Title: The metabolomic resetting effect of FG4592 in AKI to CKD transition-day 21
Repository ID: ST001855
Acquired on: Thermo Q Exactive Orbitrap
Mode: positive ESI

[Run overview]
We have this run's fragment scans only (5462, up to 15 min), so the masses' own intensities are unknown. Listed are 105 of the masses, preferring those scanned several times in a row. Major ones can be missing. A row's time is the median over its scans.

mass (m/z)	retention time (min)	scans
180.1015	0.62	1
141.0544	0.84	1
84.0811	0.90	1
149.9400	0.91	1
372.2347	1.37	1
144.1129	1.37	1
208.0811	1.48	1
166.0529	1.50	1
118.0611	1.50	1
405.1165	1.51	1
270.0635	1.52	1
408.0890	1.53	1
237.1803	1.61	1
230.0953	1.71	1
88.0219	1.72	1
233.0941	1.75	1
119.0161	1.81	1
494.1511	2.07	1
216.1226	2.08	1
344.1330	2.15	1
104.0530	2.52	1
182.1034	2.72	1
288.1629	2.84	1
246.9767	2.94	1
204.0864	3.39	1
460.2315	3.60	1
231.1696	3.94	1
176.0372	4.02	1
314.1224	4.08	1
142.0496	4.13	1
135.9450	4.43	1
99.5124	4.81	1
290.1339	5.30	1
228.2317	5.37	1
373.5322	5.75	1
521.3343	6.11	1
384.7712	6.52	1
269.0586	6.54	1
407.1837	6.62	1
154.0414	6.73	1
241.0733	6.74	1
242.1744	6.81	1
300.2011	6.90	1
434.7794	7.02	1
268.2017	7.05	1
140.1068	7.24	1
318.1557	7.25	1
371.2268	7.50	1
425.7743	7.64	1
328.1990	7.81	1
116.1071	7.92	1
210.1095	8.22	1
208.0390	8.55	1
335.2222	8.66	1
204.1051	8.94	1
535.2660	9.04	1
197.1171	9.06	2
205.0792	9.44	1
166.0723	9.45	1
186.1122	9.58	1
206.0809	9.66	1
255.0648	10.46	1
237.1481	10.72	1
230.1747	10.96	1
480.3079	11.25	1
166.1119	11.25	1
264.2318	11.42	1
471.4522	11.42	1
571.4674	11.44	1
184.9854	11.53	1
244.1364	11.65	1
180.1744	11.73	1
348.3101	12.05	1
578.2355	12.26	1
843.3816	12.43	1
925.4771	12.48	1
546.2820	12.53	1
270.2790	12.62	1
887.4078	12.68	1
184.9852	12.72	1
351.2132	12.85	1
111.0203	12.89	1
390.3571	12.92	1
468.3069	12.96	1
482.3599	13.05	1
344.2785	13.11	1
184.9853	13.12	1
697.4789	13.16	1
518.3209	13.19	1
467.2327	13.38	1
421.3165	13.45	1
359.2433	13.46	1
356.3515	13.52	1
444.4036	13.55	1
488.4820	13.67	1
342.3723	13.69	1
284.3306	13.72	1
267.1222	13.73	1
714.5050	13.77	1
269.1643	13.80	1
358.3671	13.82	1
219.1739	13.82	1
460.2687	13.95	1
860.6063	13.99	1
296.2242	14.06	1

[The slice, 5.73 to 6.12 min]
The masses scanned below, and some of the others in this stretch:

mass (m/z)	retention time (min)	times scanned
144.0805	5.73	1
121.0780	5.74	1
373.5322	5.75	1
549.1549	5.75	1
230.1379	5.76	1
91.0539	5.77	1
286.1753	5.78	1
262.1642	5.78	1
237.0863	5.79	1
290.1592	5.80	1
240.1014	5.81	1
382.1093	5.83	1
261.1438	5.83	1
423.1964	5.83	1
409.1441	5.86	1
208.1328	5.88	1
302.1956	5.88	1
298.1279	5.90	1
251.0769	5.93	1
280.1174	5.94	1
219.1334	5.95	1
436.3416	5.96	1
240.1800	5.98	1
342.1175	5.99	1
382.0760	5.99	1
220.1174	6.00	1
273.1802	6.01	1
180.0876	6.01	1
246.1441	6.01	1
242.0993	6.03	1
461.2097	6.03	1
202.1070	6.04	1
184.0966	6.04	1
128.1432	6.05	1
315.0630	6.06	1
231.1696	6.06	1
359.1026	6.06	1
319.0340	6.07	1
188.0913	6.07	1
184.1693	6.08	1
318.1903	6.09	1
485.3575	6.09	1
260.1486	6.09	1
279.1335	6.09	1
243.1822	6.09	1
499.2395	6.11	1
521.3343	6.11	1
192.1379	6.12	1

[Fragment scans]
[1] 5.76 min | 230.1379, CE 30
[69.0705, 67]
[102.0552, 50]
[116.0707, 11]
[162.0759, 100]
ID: Ion formula C11H20NO4+; adduct and structure open. Confidence 0.99. Class: Carboxylic acids and derivatives.
Peak formulas, by exact mass:
- 69.0705 C5H9+ loss of C6H11NO4
- 102.0552 C4H8NO2+ loss of C7H12O2
- 116.0707 C5H10NO2+ loss of C6H10O2
- 162.0759 C6H12NO4+ loss of C5H8

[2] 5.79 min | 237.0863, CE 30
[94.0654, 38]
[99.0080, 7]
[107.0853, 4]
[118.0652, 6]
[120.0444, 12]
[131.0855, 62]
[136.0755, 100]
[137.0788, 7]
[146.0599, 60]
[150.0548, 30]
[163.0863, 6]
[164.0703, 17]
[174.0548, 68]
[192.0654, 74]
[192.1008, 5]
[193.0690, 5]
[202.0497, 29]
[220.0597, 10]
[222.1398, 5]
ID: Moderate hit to Formylkynurenine, O=C(O)C(N)CC(=O)c1ccccc1NC=O; C11H12N2O4 as [M+H]+. The formula is firmer than the structure. Class: Organic oxygen compounds / Organooxygen compounds.
Peak formulas, by exact mass:
- 94.0654 C6H8N+ loss of C5H5NO4
- 99.0080 C4H3O3+ loss of C7H10N2O
- 118.0652 C8H8N+ loss of C3H5NO4
- 120.0444 C7H6NO+ loss of C4H7NO3
- 136.0755 C8H10NO+ loss of C3H3NO3
- 146.0599 C9H8NO+ loss of C2H5NO3
- 150.0548 C8H8NO2+ loss of C3H5NO2
- 163.0863 C9H11N2O+ loss of C2H2O3
- 164.0703 C9H10NO2+ loss of C2H3NO2
- 174.0548 C10H8NO2+ loss of CH5NO2
- 192.0654 C10H10NO3+ loss of CH3NO
- 202.0497 C11H8NO3+ loss of H2O + NH3

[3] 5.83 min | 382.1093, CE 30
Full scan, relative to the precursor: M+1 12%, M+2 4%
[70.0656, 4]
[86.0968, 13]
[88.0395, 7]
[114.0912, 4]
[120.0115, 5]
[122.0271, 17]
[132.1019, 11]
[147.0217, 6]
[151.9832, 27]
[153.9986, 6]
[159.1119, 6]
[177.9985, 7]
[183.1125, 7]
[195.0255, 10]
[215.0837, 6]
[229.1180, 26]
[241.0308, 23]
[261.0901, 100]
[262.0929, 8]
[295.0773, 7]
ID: C13H24N3O6S2+; most likely C13H23N3O6S2 as [M+H]+. No structure assigned. Confidence 0.97.
Peak formulas, by exact mass:
- 70.0656 C4H8N+
- 86.0968 C5H12N+
- 88.0395 C3H6NO2+
- 114.0912 C6H12NO+
- 120.0115 C3H6NO2S+
- 122.0271 C3H8NO2S+
- 132.1019 C6H14NO2+
- 147.0217 C4H7N2O2S+
- 151.9832 C3H6NO2S2+
- 153.9986 C3H8NO2S2+
- 177.9985 C5H8NO2S2+
- 183.1125 C9H15N2O2+ loss of C4H9NO4S2
- 195.0255 C5H11N2O2S2+ loss of C8H13NO4
- 229.1180 C10H17N2O4+ loss of C3H7NO2S2
- 241.0308 C6H13N2O4S2+ loss of C7H11NO2
- 261.0901 C10H17N2O4S+ loss of C3H7NO2S

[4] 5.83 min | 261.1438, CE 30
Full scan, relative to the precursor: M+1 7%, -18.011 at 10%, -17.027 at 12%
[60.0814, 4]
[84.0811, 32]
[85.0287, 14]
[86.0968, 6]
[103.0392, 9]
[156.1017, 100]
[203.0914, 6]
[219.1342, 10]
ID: C11H21N2O5+; most likely C11H20N2O5 as [M+H]+. No structure assigned. Confidence 0.98. Class: Carboxylic acids and derivatives.
Peak formulas, by exact mass:
- 60.0814 C3H10N+
- 84.0811 C5H10N+ loss of C6H11NO5
- 85.0287 C4H5O2+ loss of C7H16N2O3
- 86.0968 C5H12N+ loss of C6H9NO5
- 103.0392 C4H7O3+ loss of C7H14N2O2
- 156.1017 C8H14NO2+ loss of C3H7NO3
- 203.0914 C9H15O5+ loss of C2H6N2
- 219.1342 C9H19N2O4+ loss of C2H2O
Chance of each structure for C11H20N2O5 [M+H]+:
- CC(=O)NC(CCCCNC(C)C(=O)O)C(=O)O: 0.07
- CC(=O)NC(CCCCNC(=O)C(C)O)C(=O)O (in silico): 0.03
- none of these: 0.90

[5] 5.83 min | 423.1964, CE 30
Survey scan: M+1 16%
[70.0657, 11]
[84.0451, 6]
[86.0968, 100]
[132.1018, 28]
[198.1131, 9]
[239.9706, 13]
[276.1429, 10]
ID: C17H31N2O10+; most likely C17H30N2O10 as [M+H]+. No structure assigned. Confidence 0.92. Class: Carboxylic acids and derivatives.
Peak formulas, by exact mass:
- 70.0657 C4H8N+
- 84.0451 C4H6NO+
- 86.0968 C5H12N+
- 132.1018 C6H14NO2+
- 198.1131 C10H16NO3+

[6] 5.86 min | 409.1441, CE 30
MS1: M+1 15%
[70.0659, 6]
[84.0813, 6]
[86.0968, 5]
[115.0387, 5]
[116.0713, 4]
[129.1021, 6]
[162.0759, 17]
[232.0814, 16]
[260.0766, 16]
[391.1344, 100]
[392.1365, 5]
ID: C15H25N2O11+ fits the precursor's mass; [M+H]+ of C15H24N2O11. Structure not assigned.
Peak formulas, by exact mass:
- 70.0659 C4H8N+
- 84.0813 C5H10N+
- 86.0968 C5H12N+
- 115.0387 C5H7O3+
- 116.0713 C5H10NO2+
- 129.1021 C6H13N2O+
- 162.0759 C6H12NO4+
- 232.0814 C9H14NO6+ loss of C6H11NO5
- 260.0766 C10H14NO7+ loss of C5H11NO4
- 391.1344 C15H23N2O10+ loss of H2O

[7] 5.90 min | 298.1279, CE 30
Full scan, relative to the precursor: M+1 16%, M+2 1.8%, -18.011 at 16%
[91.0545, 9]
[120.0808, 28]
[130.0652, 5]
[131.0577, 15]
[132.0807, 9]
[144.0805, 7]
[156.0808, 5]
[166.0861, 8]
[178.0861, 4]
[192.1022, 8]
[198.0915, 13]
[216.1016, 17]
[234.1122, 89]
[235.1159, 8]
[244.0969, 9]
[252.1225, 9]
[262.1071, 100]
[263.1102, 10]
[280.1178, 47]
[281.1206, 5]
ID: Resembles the [M+H]+ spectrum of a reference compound (O=CC(NC(Cc1ccccc1)C(=O)O)C(O)C(O)C(O)CO, m/z 328.1391); the precursor differs by -CH2O. So [M+H]+ of C14H19NO6. Treat the relationship as a lead only.
Peak formulas, by exact mass:
- 91.0545 C7H7+
- 120.0808 C8H10N+ loss of C6H10O6
- 130.0652 C9H8N+ loss of C5H12O6
- 132.0807 C9H10N+ loss of C5H10O6
- 144.0805 C10H10N+ loss of C4H10O6
- 156.0808 C11H10N+
- 166.0861 C9H12NO2+ loss of C5H8O4
- 178.0861 C10H12NO2+ loss of C4H8O4
- 192.1022 C11H14NO2+ loss of C3H6O4
- 198.0915 C13H12NO+
- 216.1016 C13H14NO2+
- 234.1122 C13H16NO3+ loss of CH2O2 + H2O
- 244.0969 C14H14NO3+ loss of 3 H2O
- 252.1225 C13H18NO4+ loss of CH2O2
- 262.1071 C14H16NO4+ loss of 2 H2O
- 280.1178 C14H18NO5+ loss of H2O

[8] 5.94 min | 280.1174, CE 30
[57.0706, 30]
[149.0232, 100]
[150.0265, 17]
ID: Ion formula C14H18NO5+; adduct and structure open. Confidence 0.99.
Peak formulas, by exact mass:
- 57.0706 C4H9+
- 149.0232 C8H5O3+ loss of C6H13NO2

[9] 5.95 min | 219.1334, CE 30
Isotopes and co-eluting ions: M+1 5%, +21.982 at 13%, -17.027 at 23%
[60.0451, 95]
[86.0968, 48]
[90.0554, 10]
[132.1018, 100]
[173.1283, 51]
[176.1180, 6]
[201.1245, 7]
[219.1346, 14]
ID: Level 2: Serylleucine | C9H18N2O4 | [M+H]+ | CC(C)CC(NC(=O)C(N)CO)C(=O)O Regioisomers cannot be ruled out by MS2. Class: Organic acids and derivatives / Carboxylic acids and derivatives.
Peak formulas, by exact mass:
- 60.0451 C2H6NO+ loss of C7H13NO3
- 86.0968 C5H12N+ loss of C4H7NO4
- 90.0554 C3H8NO2+ loss of C6H11NO2
- 132.1018 C6H14NO2+ loss of C3H5NO2
- 173.1283 C8H17N2O2+ loss of CH2O2
- 201.1245 C9H17N2O3+ loss of H2O
- 219.1346 C9H19N2O4+ precursor

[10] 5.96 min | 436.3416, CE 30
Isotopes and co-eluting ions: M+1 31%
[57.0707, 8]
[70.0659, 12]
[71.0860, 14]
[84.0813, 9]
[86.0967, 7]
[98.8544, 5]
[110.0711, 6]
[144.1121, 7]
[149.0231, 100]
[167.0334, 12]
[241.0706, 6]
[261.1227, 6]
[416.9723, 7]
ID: C26H46NO4+; most likely C26H42O4 as [M+NH4]+. No structure assigned. Confidence 0.97.
Peak formulas, by exact mass:
- 57.0707 C4H9+
- 71.0860 C5H11+
- 149.0231 C8H5O3+
- 167.0334 C8H7O4+

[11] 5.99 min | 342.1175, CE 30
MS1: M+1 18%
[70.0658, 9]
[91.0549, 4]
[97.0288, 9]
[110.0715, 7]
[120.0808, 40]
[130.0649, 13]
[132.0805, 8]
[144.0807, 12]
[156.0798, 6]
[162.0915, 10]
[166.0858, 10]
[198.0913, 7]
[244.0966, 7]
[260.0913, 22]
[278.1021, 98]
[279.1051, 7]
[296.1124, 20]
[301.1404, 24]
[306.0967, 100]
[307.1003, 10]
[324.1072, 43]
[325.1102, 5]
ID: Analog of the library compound (O=CC(NC(Cc1ccccc1)C(=O)O)C(O)C(O)C(O)CO); mass difference +13.9793, +O -H2. Formula C15H19NO8, [M+H]+. The link is tentative.
Peak formulas, by exact mass:
- 91.0549 C7H7+
- 97.0288 C5H5O2+
- 120.0808 C8H10N+
- 130.0649 C9H8N+
- 132.0805 C9H10N+
- 144.0807 C10H10N+ loss of C5H10O8
- 162.0915 C10H12NO+ loss of C5H8O7
- 166.0858 C9H12NO2+ loss of C6H8O6
- 198.0913 C13H12NO+
- 244.0966 C14H14NO3+
- 260.0913 C14H14NO4+
- 278.1021 C14H16NO5+ loss of CH2O2 + H2O
- 296.1124 C14H18NO6+ loss of CH2O2
- 306.0967 C15H16NO6+ loss of 2 H2O

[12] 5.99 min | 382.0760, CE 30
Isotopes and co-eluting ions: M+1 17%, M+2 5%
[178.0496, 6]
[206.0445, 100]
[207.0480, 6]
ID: Ion formula C16H16NO10+; adduct and structure open. Confidence 1.00. Class: Organooxygen compounds.
Peak formulas, by exact mass:
- 178.0496 C9H8NO3+
- 206.0445 C10H8NO4+ loss of C6H8O6

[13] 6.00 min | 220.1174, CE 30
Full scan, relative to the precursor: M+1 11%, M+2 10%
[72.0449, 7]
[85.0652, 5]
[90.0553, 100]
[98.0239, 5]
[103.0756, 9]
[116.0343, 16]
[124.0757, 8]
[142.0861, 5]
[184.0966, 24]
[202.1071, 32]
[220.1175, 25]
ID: [M+H]+, C9H17NO5, CC(C)(CO)C(O)C(=O)NCCC(=O)O, pantothenic acid [level 2] A positional isomer or stereoisomer could give the same spectrum. Belongs to Organic oxygen compounds / Organooxygen compounds.
Peak formulas, by exact mass:
- 72.0449 C3H6NO+ loss of C6H12O4
- 85.0652 C5H9O+ loss of C4H9NO4
- 90.0553 C3H8NO2+ loss of C6H10O3
- 98.0239 C4H4NO2+
- 103.0756 C5H11O2+ loss of C4H7NO3
- 116.0343 C4H6NO3+ loss of C5H12O2
- 124.0757 C7H10NO+
- 142.0861 C7H12NO2+ loss of C2H6O3
- 184.0966 C9H14NO3+ loss of 2 H2O
- 202.1071 C9H16NO4+ loss of H2O
- 220.1175 C9H18NO5+ precursor

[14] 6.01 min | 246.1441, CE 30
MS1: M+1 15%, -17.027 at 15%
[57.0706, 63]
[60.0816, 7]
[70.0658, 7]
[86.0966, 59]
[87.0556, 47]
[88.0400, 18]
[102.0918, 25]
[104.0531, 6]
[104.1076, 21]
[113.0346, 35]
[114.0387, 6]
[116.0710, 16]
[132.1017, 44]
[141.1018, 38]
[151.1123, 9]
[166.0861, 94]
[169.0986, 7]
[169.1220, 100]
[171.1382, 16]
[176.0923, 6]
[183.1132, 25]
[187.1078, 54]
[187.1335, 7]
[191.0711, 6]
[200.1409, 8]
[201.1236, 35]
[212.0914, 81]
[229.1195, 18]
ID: Tentative composition C10H20N3O4+. Confidence 0.74. Class: Carboxylic acids and derivatives.
Peak formulas, by exact mass:
- 57.0706 C4H9+ loss of C6H11N3O4
- 60.0816 C3H10N+ loss of C7H10N2O4
- 70.0658 C4H8N+ loss of C6H12N2O4
- 86.0966 C5H12N+ loss of C5H8N2O4
- 87.0556 C3H7N2O+ loss of C7H13NO3
- 88.0400 C3H6NO2+ loss of C7H14N2O2
- 102.0918 C5H12NO+ loss of C5H8N2O3
- 104.1076 C5H14NO+ loss of C5H6N2O3
- 113.0346 C4H5N2O2+ loss of C6H15NO2
- 116.0710 C5H10NO2+ loss of C5H10N2O2
- 132.1017 C6H14NO2+ loss of C4H6N2O2
- 141.1018 C7H13N2O+ loss of C3H7NO3
- 166.0861 C9H12NO2+
- 176.0923 C7H14NO4+ loss of C3H6N2
- 183.1132 C9H15N2O2+ loss of CH5NO2
- 187.1078 C8H15N2O3+ loss of C2H5NO
- 201.1236 C9H17N2O3+ loss of CH3NO
- 229.1195 C10H17N2O4+ loss of NH3
Chance of each structure for C10H19N3O4 [M+H]+:
- Asparaginyl-Isoleucine, CCC(C)C(NC(=O)C(N)CC(N)=O)C(=O)O: 0.14
- Asn-Leu, CC(C)CC(NC(=O)C(N)CC(N)=O)C(=O)O: 0.05
- none of these: 0.81

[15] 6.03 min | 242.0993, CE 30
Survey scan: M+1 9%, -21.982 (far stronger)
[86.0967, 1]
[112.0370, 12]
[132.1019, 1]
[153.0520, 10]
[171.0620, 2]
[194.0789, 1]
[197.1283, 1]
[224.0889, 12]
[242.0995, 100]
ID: Comes out with scan 13, and the two masses fit one molecule, C9H17NO5, as [M+H]+ there and [M+Na]+ here. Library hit: pantothenic acid; C9H17NO5; [M+Na]+; CC(C)(CO)C(O)C(=O)NCCC(=O)O.
Peak formulas, by exact mass:
- 112.0370 C3H7NNaO2+ loss of C6H10O3
- 153.0520 C6H10NaO3+ loss of C3H7NO2
- 171.0620 C6H12NaO4+ loss of C3H5NO
- 194.0789 C8H13NNaO3+ loss of CH4O2
- 224.0889 C9H15NNaO4+ loss of H2O
- 242.0995 C9H17NNaO5+ precursor

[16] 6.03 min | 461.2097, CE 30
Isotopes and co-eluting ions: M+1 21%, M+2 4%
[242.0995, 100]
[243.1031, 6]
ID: Comes out with scan 13, and together they fit one molecule, C9H17NO5, as [M+H]+ there and [2M+Na]+ here. So this ion is probably C18H34N2NaO10+.
Peak formulas, by exact mass:
- 242.0995 C9H17NNaO5+

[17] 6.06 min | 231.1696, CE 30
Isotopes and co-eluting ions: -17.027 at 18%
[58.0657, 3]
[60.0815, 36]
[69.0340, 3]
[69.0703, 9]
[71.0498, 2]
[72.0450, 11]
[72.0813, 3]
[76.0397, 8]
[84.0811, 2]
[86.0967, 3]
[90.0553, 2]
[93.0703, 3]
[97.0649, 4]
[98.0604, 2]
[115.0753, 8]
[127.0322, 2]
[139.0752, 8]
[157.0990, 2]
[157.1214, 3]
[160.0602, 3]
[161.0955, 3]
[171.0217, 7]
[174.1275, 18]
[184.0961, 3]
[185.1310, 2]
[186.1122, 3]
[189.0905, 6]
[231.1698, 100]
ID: Ion formula C11H23N2O3+; adduct and structure open. This scan alone may not settle the call. Confidence 0.91.
Peak formulas, by exact mass:
- 58.0657 C3H8N+ loss of C8H15NO3
- 60.0815 C3H10N+ loss of C8H13NO3
- 69.0340 C4H5O+ loss of C7H18N2O2
- 69.0703 C5H9+ loss of C6H14N2O3
- 71.0498 C4H7O+ loss of C7H16N2O2
- 72.0450 C3H6NO+ loss of C8H17NO2
- 72.0813 C4H10N+ loss of C7H13NO3
- 76.0397 C2H6NO2+ loss of C9H17NO
- 84.0811 C5H10N+ loss of C6H13NO3
- 86.0967 C5H12N+ loss of C6H11NO3
- 90.0553 C3H8NO2+ loss of C8H15NO
- 93.0703 C7H9+
- 97.0649 C6H9O+ loss of C5H14N2O2
- 98.0604 C5H8NO+ loss of C6H15NO2
- 115.0753 C6H11O2+ loss of C5H12N2O
- 139.0752 C8H11O2+
- 186.1122 C9H16NO3+ loss of C2H7N
- 231.1698 C11H23N2O3+ precursor

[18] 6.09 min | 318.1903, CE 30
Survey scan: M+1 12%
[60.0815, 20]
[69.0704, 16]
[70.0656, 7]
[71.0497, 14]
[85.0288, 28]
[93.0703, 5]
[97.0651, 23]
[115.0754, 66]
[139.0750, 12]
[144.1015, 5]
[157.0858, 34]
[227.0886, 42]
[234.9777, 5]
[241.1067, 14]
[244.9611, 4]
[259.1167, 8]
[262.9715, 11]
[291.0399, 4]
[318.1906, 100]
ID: Lipid: CAR 8:1;O2 (C15H27NO6, [M+H]+).
Peak formulas, by exact mass:
- 60.0815 C3H10N+
- 69.0704 C5H9+
- 70.0656 C4H8N+
- 71.0497 C4H7O+
- 85.0288 C4H5O2+
- 93.0703 C7H9+
- 97.0651 C6H9O+
- 115.0754 C6H11O2+
- 139.0750 C8H11O2+ loss of C7H17NO4
- 144.1015 C7H14NO2+ loss of C8H14O4
- 157.0858 C8H13O3+ loss of C7H15NO3
- 241.1067 C12H17O5+
- 318.1906 C15H28NO6+ precursor

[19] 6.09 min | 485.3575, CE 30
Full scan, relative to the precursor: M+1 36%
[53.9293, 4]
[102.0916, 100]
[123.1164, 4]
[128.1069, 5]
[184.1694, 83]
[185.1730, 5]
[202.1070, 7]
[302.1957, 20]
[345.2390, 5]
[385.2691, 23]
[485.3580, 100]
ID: C26H49N2O6+; most likely C26H48N2O6 as [M+H]+. No structure assigned. Confidence 0.99. Class: Piperidines.
Peak formulas, by exact mass:
- 102.0916 C5H12NO+
- 123.1164 C9H15+
- 128.1069 C7H14NO+
- 184.1694 C11H22NO+
- 202.1070 C9H16NO4+
- 302.1957 C15H28NO5+ loss of C11H21NO
- 345.2390 C17H33N2O5+ loss of C9H16O
- 385.2691 C20H37N2O5+ loss of C6H12O
- 485.3580 C26H49N2O6+ precursor
Chance of each structure for C26H48N2O6 [M+H]+:
- CC1(C)CC(OC(=O)CCC(=O)OC2CC(C)(C)N(CCO)C(C)(C)C2)CC(C)(C)N1CCO: 0.49
- CCON1C(C)(C)CC(OC(=O)CCC(=O)OC2CC(C)(C)N(OCC)C(C)(C)C2)CC1(C)C: 0.05
- none of these: 0.46

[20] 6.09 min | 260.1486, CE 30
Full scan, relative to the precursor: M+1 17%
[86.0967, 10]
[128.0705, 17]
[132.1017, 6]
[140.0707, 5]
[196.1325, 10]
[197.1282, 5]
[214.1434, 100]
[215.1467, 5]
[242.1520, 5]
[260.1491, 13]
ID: C12H22NO5+; most likely C12H21NO5 as [M+H]+. No structure assigned. Confidence 0.96. Class: Carboxylic acids and derivatives.
Peak formulas, by exact mass:
- 86.0967 C5H12N+ loss of C7H10O5
- 128.0705 C6H10NO2+ loss of C6H12O3
- 132.1017 C6H14NO2+ loss of C6H8O3
- 140.0707 C7H10NO2+ loss of C5H12O3
- 214.1434 C11H20NO3+ loss of CH2O2
- 260.1491 C12H22NO5+ precursor

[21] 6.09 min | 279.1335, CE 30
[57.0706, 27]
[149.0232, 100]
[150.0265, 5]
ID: Ion formula C14H19N2O4+; adduct and structure open. Confidence 0.99.
Peak formulas, by exact mass:
- 57.0706 C4H9+
- 149.0232 C8H5O3+ loss of C6H14N2O

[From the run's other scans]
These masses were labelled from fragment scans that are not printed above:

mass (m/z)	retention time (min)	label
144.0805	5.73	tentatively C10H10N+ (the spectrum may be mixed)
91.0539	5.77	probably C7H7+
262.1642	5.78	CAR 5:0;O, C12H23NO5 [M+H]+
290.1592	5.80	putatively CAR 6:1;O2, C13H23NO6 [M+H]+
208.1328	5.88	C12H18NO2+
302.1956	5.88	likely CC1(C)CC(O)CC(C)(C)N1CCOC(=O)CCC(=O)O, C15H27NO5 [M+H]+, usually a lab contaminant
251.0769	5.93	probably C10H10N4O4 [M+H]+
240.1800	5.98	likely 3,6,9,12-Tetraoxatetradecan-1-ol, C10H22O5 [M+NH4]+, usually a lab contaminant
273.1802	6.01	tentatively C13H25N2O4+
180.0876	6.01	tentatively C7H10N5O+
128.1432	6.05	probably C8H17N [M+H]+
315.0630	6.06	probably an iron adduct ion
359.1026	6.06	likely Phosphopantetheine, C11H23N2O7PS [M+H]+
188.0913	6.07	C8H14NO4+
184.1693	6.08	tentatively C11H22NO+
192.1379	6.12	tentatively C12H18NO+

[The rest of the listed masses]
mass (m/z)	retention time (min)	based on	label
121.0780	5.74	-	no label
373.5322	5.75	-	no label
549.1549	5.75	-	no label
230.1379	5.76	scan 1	C11H20NO4+
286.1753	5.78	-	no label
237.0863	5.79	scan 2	tentatively Formylkynurenine or an isomer, C11H12N2O4 [M+H]+
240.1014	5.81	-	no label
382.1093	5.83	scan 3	probably C13H23N3O6S2 [M+H]+
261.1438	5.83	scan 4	probably C11H20N2O5 [M+H]+
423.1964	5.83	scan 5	probably C17H30N2O10 [M+H]+
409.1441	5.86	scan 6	probably C15H24N2O11 [M+H]+
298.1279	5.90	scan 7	probably C14H19NO6 [M+H]+
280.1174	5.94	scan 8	C14H18NO5+
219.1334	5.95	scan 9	putatively Serylleucine or an isomer, C9H18N2O4 [M+H]+
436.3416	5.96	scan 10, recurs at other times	probably C26H42O4 [M+NH4]+ (perhaps background, or a peak's tail)
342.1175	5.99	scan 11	probably C15H19NO8 [M+H]+
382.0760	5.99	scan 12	C16H16NO10+
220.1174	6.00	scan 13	putatively pantothenic acid, C9H17NO5 [M+H]+
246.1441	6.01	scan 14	tentatively C10H20N3O4+
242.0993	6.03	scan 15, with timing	probably [M+Na]+ of the molecule that gives 220.1174 (putatively pantothenic acid)
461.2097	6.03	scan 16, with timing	probably [2M+Na]+ of the molecule that gives 220.1174 (putatively pantothenic acid)
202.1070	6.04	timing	probably [M+H-H2O]+ of the molecule that gives 220.1174 (putatively pantothenic acid)
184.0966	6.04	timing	probably [M+H-2H2O]+ of the molecule that gives 220.1174 (putatively pantothenic acid)
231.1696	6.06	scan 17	probably C11H23N2O3+
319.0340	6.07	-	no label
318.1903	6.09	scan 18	CAR 8:1;O2, C15H27NO6 [M+H]+
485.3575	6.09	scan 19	probably C26H48N2O6 [M+H]+
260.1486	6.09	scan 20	probably C12H21NO5 [M+H]+
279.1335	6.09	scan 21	C14H19N2O4+
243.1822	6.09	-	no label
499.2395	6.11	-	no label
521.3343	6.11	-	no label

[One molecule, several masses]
- At 6.00 min, 5 masses probably come from one molecule, putatively pantothenic acid (C9H17NO5): 220.1174 [M+H]+, 242.0993 [M+Na]+, 202.1070 [M+H-H2O]+, 184.0966 [M+H-2H2O]+ and 461.2097 [2M+Na]+.